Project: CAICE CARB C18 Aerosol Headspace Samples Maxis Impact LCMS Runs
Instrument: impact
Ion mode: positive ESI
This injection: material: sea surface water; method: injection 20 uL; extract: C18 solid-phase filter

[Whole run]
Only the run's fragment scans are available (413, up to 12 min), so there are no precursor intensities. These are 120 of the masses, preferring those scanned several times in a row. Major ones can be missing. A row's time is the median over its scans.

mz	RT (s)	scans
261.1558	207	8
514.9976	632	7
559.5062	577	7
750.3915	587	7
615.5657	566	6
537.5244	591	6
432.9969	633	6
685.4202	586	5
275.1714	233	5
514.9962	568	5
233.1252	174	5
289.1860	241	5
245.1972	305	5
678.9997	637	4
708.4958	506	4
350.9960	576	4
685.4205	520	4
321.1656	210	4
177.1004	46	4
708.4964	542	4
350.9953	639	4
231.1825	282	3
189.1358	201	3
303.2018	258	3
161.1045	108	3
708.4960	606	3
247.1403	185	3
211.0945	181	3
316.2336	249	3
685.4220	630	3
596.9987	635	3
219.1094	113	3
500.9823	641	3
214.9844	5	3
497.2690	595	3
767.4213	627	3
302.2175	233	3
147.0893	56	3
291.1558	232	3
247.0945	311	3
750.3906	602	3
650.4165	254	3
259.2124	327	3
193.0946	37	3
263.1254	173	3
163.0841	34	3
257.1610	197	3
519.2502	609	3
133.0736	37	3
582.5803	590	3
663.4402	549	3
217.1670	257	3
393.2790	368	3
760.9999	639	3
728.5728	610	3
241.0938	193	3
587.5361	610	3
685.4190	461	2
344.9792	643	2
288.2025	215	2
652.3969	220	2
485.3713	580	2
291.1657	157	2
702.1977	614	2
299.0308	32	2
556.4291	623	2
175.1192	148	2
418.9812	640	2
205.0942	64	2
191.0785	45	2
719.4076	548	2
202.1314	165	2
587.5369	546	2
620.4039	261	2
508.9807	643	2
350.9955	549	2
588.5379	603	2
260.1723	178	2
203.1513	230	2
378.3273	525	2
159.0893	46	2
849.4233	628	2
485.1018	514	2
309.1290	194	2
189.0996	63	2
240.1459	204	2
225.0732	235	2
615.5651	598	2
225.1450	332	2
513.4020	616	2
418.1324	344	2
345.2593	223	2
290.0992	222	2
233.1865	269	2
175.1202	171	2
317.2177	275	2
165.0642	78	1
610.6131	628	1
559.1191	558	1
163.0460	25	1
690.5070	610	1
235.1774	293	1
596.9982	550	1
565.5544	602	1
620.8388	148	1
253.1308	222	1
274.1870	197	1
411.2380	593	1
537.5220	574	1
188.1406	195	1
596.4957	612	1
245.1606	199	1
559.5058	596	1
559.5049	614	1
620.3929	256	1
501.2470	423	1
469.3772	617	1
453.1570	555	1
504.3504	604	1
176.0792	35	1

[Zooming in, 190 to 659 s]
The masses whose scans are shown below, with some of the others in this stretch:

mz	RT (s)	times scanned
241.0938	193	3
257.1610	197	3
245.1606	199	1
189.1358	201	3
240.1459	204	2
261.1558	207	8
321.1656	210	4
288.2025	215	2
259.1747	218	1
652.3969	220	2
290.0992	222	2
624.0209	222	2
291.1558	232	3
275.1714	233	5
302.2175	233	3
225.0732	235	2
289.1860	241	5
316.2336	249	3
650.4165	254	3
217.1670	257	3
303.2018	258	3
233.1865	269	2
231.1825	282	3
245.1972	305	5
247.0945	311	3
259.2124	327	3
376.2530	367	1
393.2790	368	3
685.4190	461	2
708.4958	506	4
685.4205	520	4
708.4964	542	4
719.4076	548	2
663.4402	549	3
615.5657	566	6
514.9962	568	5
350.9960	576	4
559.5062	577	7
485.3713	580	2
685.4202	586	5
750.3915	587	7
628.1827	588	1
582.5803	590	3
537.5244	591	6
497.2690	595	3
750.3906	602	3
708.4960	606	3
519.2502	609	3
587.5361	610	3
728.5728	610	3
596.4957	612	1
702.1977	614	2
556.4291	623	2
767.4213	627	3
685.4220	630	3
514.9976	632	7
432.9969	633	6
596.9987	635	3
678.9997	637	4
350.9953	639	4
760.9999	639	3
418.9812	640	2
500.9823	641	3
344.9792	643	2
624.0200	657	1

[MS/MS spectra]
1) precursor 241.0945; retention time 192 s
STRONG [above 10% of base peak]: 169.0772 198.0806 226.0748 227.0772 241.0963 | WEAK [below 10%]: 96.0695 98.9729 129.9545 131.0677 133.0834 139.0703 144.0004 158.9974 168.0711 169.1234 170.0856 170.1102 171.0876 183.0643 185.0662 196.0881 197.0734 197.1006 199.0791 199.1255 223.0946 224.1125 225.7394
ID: C14H13N2O2+; most likely C14H12N2O2 as [M+H]+. No structure assigned. A better scan would help confirm this.
Peak formulas, by exact mass: 241.0963 C14H13N2O2+ precursor; 169.0772 C11H9N2+

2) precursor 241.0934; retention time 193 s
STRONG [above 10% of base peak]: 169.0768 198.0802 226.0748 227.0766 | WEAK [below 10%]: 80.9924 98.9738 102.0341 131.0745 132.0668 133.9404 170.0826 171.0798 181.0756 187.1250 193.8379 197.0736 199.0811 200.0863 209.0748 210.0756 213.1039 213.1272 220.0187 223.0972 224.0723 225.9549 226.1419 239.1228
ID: C14H13N2O2+; most likely C14H12N2O2 as [M+H]+. No structure assigned.
Peak formulas, by exact mass: 169.0768 C11H9N2+
Structure candidates for C14H12N2O2 [M+H]+, most likely first: 0.22 2-(1H-benzimidazol-2-yl)-6-methoxyphenol, COc1cccc(-c2nc3ccccc3[nH]2)c1O; 0.12 4-(1H-benzimidazol-2-yl)-2-methoxyphenol, COc1cc(-c2nc3ccccc3[nH]2)ccc1O; 0.66 not listed

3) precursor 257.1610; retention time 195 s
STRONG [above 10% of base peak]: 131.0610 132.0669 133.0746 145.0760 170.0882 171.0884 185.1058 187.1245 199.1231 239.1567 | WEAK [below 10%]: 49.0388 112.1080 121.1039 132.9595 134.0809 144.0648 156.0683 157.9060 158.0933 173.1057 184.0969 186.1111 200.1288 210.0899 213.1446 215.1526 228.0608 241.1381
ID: Best ion formula, uncertain: C16H21N2O+. A better scan would help confirm this.
Peak formulas, by exact mass: 239.1567 C16H19N2+; 215.1526 C14H19N2+; 199.1231 C13H15N2+; 187.1245 C12H15N2+; 185.1058 C12H13N2+; 173.1057 C11H13N2+; 145.0760 C9H9N2+; 133.0746 C8H9N2+; 131.0610 C8H7N2+

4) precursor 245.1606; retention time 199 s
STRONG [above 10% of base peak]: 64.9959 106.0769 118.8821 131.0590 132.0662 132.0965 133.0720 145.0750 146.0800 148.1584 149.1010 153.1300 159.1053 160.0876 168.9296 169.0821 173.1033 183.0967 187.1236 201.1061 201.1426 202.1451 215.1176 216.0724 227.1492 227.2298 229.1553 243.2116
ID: Mass differences fit H2O to 227.1492. By mass alone: 146.0800 C6H12NO3+. Formula: undetermined. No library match.

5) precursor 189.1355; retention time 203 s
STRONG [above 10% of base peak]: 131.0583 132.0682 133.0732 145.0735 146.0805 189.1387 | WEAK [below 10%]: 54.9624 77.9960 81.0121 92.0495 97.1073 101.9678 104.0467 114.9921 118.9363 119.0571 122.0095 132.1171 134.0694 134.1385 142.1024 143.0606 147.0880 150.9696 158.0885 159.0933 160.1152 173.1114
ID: C12H17N2+; most likely C12H16N2 as [M+H]+. No structure assigned. A better scan would help confirm this.
Peak formulas, by exact mass: 189.1387 C12H17N2+ precursor; 159.0933 C10H11N2+; 92.0495 C6H6N+
Structure candidates for C12H16N2 [M+H]+, most likely first: 0.27 2-pentyl-1H-benzimidazole, CCCCCc1nc2ccccc2[nH]1; 0.05 2-(3-methylbutyl)-1H-benzimidazole, CC(C)CCc1nc2ccccc2[nH]1; 0.68 not listed

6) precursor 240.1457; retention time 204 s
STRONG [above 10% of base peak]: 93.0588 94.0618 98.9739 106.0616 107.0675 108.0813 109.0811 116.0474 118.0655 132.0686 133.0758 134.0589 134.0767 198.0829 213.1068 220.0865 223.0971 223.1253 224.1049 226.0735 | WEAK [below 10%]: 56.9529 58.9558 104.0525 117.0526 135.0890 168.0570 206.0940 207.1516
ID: Composition C15H18N3+; not identified further. A better scan would help confirm this.

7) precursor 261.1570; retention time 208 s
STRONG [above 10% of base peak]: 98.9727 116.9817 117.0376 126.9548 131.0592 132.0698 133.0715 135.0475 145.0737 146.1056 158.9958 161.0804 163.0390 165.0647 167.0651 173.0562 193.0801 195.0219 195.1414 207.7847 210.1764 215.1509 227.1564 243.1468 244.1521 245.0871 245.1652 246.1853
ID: Best ion formula, uncertain: C15H21N2O2+. A better scan would help confirm this. Some main peaks are unassigned, so the spectrum may be mixed.

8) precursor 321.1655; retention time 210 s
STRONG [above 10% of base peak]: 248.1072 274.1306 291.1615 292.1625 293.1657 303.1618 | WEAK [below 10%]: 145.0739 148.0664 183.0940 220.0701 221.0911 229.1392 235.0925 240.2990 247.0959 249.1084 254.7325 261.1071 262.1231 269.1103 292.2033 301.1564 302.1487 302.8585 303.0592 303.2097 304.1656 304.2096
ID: Best ion formula, uncertain: C18H25O5+. The call may need more than this one scan.
Peak formulas, by exact mass: 303.1618 C18H23O4+; 291.1615 C17H23O4+; 247.0959 C14H15O4+

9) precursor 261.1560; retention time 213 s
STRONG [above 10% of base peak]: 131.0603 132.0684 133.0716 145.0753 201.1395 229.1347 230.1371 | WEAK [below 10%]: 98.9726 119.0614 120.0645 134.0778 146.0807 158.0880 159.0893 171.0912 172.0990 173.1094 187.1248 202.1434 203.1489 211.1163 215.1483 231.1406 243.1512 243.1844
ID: C15H21N2O2+; most likely C15H20N2O2 as [M+H]+. No structure assigned.
Peak formulas, by exact mass: 243.1512 C15H19N2O+; 229.1347 C14H17N2O+; 201.1395 C13H17N2+; 187.1248 C12H15N2+; 173.1094 C11H13N2+; 145.0753 C9H9N2+; 131.0603 C8H7N2+

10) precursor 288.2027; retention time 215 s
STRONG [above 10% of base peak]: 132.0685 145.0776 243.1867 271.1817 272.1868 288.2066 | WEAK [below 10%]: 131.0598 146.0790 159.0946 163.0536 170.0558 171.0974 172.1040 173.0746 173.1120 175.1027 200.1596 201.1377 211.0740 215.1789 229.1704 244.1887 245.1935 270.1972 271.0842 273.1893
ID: C17H26N3O+; most likely C17H25N3O as [M+H]+. No structure assigned.
Peak formulas, by exact mass: 288.2066 C17H26N3O+ precursor; 271.1817 C17H23N2O+; 270.1972 C17H24N3+; 243.1867 C16H23N2+; 145.0776 C9H9N2+

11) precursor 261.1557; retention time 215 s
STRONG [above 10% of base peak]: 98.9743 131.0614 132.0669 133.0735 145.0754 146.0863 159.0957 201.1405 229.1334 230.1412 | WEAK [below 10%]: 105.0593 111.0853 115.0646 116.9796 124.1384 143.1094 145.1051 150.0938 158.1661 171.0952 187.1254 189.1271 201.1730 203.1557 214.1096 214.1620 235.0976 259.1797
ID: Best ion formula, uncertain: C15H21N2O2+. A better scan would help confirm this.
Peak formulas, by exact mass: 229.1334 C14H17N2O+; 203.1557 C13H19N2+; 201.1405 C13H17N2+; 189.1271 C13H17O+; 145.0754 C9H9N2+; 131.0614 C8H7N2+

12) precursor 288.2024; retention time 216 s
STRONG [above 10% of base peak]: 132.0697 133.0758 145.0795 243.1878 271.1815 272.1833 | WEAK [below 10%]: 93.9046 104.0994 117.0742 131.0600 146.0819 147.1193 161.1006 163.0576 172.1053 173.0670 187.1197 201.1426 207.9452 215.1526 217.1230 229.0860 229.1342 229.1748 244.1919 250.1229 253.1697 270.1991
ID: C17H26N3O+; most likely C17H25N3O as [M+H]+. No structure assigned.
Peak formulas, by exact mass: 271.1815 C17H23N2O+; 270.1991 C17H24N3+; 243.1878 C16H23N2+; 229.1342 C14H17N2O+; 215.1526 C14H19N2+; 131.0600 C8H7N2+

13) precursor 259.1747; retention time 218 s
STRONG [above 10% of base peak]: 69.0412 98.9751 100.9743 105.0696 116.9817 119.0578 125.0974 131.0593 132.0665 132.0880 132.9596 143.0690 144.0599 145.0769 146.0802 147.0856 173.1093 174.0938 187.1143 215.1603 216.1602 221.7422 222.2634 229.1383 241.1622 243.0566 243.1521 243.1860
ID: Candidate ion formulas, none certain: C11H23N4O3+ 0.69. If right, neutral C11H22N4O3, [M+H]+. If C11H23N4O3+: fragments: 146.0802 C6H12NO3+, 145.0769 C9H9N2+, 132.0665 C5H10NO3+, 131.0593 C8H7N2+, 125.0974 C8H13O+, 105.0696 C8H9+. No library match.

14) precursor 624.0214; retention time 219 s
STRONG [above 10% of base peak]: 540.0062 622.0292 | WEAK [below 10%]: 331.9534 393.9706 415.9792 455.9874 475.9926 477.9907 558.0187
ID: Reads as inorganic or metal-containing ion. A better scan would help confirm this.

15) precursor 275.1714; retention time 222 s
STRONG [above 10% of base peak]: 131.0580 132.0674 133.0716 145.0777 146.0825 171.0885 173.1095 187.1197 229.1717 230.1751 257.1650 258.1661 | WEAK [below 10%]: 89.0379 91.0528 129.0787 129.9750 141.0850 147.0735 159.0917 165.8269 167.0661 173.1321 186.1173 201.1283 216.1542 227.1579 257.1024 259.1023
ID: Best ion formula, uncertain: C16H23N2O2+.
Peak formulas, by exact mass: 257.1650 C16H21N2O+; 229.1717 C15H21N2+; 201.1283 C14H17O+; 173.1321 C13H17+; 159.0917 C10H11N2+; 145.0777 C9H9N2+; 91.0528 C7H7+; 89.0379 C7H5+

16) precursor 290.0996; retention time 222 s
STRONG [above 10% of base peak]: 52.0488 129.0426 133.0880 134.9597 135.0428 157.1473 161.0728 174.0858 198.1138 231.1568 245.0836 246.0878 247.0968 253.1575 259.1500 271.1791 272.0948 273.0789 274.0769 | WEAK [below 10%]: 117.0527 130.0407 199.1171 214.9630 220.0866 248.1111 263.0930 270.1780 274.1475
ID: Mass differences fit HNCO to 247.0968. Candidate ion formulas, none certain: C15H16NO5+ 0.62. If right, neutral C15H15NO5, [M+H]+. If C15H16NO5+: fragment formulas: 273.0789 C15H13O5+, 272.0948 C15H14NO4+, 263.0930 C14H15O5+, 247.0968 C14H15O4+, 245.0836 C14H13O4+, 135.0428 C8H7O2+. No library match.

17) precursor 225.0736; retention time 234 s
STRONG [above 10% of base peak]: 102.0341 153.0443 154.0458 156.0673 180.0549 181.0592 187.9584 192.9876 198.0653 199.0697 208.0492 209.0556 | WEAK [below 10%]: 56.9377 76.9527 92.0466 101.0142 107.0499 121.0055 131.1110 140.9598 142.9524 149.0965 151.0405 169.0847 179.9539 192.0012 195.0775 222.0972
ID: C12H9N4O+; most likely C12H8N4O as [M+H]+. No structure assigned. A better scan would help confirm this.
Peak formulas, by exact mass: 198.0653 C11H8N3O+; 180.0549 C11H6N3+; 102.0341 C7H4N+

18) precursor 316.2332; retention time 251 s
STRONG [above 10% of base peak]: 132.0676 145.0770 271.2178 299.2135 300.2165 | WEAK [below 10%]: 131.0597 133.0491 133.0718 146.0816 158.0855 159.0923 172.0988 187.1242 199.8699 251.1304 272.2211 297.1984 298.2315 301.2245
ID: C19H30N3O+; most likely C19H29N3O as [M+H]+. No structure assigned.
Peak formulas, by exact mass: 299.2135 C19H27N2O+; 271.2178 C18H27N2+; 145.0770 C9H9N2+; 131.0597 C8H7N2+
Structure candidates for C19H29N3O [M+H]+, most likely first: 0.21 NC(=O)CCCCCCCCCCCc1nc2ccccc2[nH]1 (in silico); 0.79 not listed

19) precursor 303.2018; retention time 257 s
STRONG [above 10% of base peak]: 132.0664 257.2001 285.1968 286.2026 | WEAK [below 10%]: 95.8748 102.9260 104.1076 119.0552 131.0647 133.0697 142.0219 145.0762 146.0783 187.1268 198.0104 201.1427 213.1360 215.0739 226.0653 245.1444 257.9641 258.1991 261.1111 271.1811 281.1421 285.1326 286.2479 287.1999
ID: C18H27N2O2+; most likely C18H26N2O2 as [M+H]+. No structure assigned.
Peak formulas, by exact mass: 285.1968 C18H25N2O+; 257.2001 C17H25N2+; 145.0762 C9H9N2+
Structure candidates for C18H26N2O2 [M+H]+, most likely first: 0.22 O=C(O)CCCCCCCCCCc1nc2ccccc2[nH]1 (in silico); 0.78 not listed

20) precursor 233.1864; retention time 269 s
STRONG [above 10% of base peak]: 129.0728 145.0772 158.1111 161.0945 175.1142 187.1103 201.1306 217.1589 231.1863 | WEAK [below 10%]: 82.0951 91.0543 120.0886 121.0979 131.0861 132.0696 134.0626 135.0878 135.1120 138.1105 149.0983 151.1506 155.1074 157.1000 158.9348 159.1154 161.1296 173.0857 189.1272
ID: Candidate ion formulas, none certain: C16H25O+ 0.13. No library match.

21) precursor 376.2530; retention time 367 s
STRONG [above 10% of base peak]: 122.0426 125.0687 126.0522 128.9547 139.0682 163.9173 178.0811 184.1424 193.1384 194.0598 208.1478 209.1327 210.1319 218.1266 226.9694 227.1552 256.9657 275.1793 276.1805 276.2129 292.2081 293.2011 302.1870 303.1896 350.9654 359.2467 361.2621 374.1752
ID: Best ion formula, uncertain: C21H34N3O3+. A better scan would help confirm this.

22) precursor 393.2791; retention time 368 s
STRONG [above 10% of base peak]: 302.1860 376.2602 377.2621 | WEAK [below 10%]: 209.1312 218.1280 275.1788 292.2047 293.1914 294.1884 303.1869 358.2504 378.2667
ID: [M+NH4]+ of C21H33N3O3; best candidate, uncertain: CC(C)(C)C(=O)Nc1cc(NC(=O)C(C)(C)C)cc(NC(=O)C(C)(C)C)c1.
Peak formulas, by exact mass: 376.2602 C21H34N3O3+; 292.2047 C16H26N3O2+
Structure candidates for C21H33N3O3 [M+NH4]+, most likely first: 0.67 CC(C)(C)C(=O)Nc1cc(NC(=O)C(C)(C)C)cc(NC(=O)C(C)(C)C)c1; 0.05 N-[3,5-bis(2-methylbutanoylamino)phenyl]-2-methylbutanamide, CCC(C)C(=O)Nc1cc(NC(=O)C(C)CC)cc(NC(=O)C(C)CC)c1; 0.28 not listed

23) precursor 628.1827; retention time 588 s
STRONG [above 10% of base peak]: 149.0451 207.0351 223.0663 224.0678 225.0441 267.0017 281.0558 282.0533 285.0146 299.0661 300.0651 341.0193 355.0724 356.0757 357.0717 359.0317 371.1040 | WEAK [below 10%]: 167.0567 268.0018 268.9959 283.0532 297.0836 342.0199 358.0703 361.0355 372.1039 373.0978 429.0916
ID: Reads as siloxane background ion.

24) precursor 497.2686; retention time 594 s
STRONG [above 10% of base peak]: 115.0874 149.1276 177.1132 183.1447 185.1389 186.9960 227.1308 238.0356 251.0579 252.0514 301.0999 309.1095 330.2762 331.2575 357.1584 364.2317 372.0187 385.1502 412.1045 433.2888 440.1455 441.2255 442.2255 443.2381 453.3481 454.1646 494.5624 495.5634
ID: Mass differences fit 3 H2O to 443.2381. By mass alone: 115.0874 C5H11N2O+. Formula: undetermined. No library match.

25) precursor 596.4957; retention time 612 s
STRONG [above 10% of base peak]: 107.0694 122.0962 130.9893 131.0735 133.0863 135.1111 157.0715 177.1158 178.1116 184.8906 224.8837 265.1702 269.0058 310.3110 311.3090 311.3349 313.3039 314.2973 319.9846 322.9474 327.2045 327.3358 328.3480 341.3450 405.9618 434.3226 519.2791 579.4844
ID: By mass alone: 135.1111 C5H15N2O2+, 107.0694 C4H11O3+. Formula: undetermined. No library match.

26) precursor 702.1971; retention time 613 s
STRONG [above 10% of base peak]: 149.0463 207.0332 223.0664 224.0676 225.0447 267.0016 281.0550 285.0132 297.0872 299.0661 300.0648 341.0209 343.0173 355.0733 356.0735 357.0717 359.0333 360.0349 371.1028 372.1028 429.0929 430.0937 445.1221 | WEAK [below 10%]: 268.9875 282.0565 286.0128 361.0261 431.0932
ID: Candidate ion formulas, none certain: C26H41NO19P+ 0.18. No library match.

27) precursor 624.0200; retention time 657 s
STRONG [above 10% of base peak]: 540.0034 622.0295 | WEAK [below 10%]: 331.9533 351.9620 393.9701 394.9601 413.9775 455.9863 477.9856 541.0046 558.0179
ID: Reads as inorganic or metal-containing ion. A better scan would help confirm this.

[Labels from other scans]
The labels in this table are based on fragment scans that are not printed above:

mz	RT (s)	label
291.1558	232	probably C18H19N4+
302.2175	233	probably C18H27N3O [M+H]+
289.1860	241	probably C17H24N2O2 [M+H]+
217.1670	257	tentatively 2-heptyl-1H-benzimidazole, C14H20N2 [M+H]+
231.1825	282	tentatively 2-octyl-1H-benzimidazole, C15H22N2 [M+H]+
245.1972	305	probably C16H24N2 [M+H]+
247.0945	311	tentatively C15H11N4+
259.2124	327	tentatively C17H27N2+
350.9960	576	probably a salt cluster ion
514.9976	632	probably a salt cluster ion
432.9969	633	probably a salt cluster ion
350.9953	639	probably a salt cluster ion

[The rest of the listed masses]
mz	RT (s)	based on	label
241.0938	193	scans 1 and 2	probably C14H12N2O2 [M+H]+
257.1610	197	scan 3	tentatively C16H21N2O+
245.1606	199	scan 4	no label
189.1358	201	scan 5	probably C12H16N2 [M+H]+
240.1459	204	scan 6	probably C15H18N3+
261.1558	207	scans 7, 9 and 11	probably C15H20N2O2 [M+H]+
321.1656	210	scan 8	tentatively C18H25O5+
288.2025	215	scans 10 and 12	probably C17H25N3O [M+H]+
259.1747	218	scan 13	no label
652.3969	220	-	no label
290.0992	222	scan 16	no label
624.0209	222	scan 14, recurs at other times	probably an inorganic or metal-containing ion (perhaps background, or a peak's tail)
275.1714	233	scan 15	tentatively C16H23N2O2+
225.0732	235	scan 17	probably C12H8N4O [M+H]+
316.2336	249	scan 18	probably C19H29N3O [M+H]+
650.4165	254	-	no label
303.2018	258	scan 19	probably C18H26N2O2 [M+H]+
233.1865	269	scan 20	no label
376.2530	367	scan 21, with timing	probably [M+H]+ of the molecule that gives 393.2790 (C21H33N3O3), usually a lab contaminant
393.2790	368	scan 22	tentatively CC(C)(C)C(=O)Nc1cc(NC(=O)C(C)(C)C)cc(NC(=O)C(C)(C)C)c1, C21H33N3O3 [M+NH4]+, usually a lab contaminant
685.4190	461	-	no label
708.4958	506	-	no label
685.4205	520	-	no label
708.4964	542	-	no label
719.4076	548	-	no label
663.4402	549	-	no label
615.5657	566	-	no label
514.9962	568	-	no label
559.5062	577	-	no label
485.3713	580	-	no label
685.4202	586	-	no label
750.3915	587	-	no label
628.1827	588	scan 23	probably a siloxane background ion
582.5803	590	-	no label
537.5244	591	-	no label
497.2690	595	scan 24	no label
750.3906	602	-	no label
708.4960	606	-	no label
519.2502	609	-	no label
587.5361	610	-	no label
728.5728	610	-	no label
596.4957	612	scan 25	no label
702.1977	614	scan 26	no label
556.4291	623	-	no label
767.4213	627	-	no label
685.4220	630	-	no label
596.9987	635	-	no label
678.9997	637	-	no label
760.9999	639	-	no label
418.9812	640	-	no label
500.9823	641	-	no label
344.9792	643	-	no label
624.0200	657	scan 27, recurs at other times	probably an inorganic or metal-containing ion (perhaps background, or a peak's tail)

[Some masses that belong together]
- At 368 s, 2 masses probably come from one molecule, tentatively CC(C)(C)C(=O)Nc1cc(NC(=O)C(C)(C)C)cc(NC(=O)C(C)(C)C)c1 (C21H33N3O3), usually a lab contaminant: 393.2790 [M+NH4]+ and 376.2530 [M+H]+.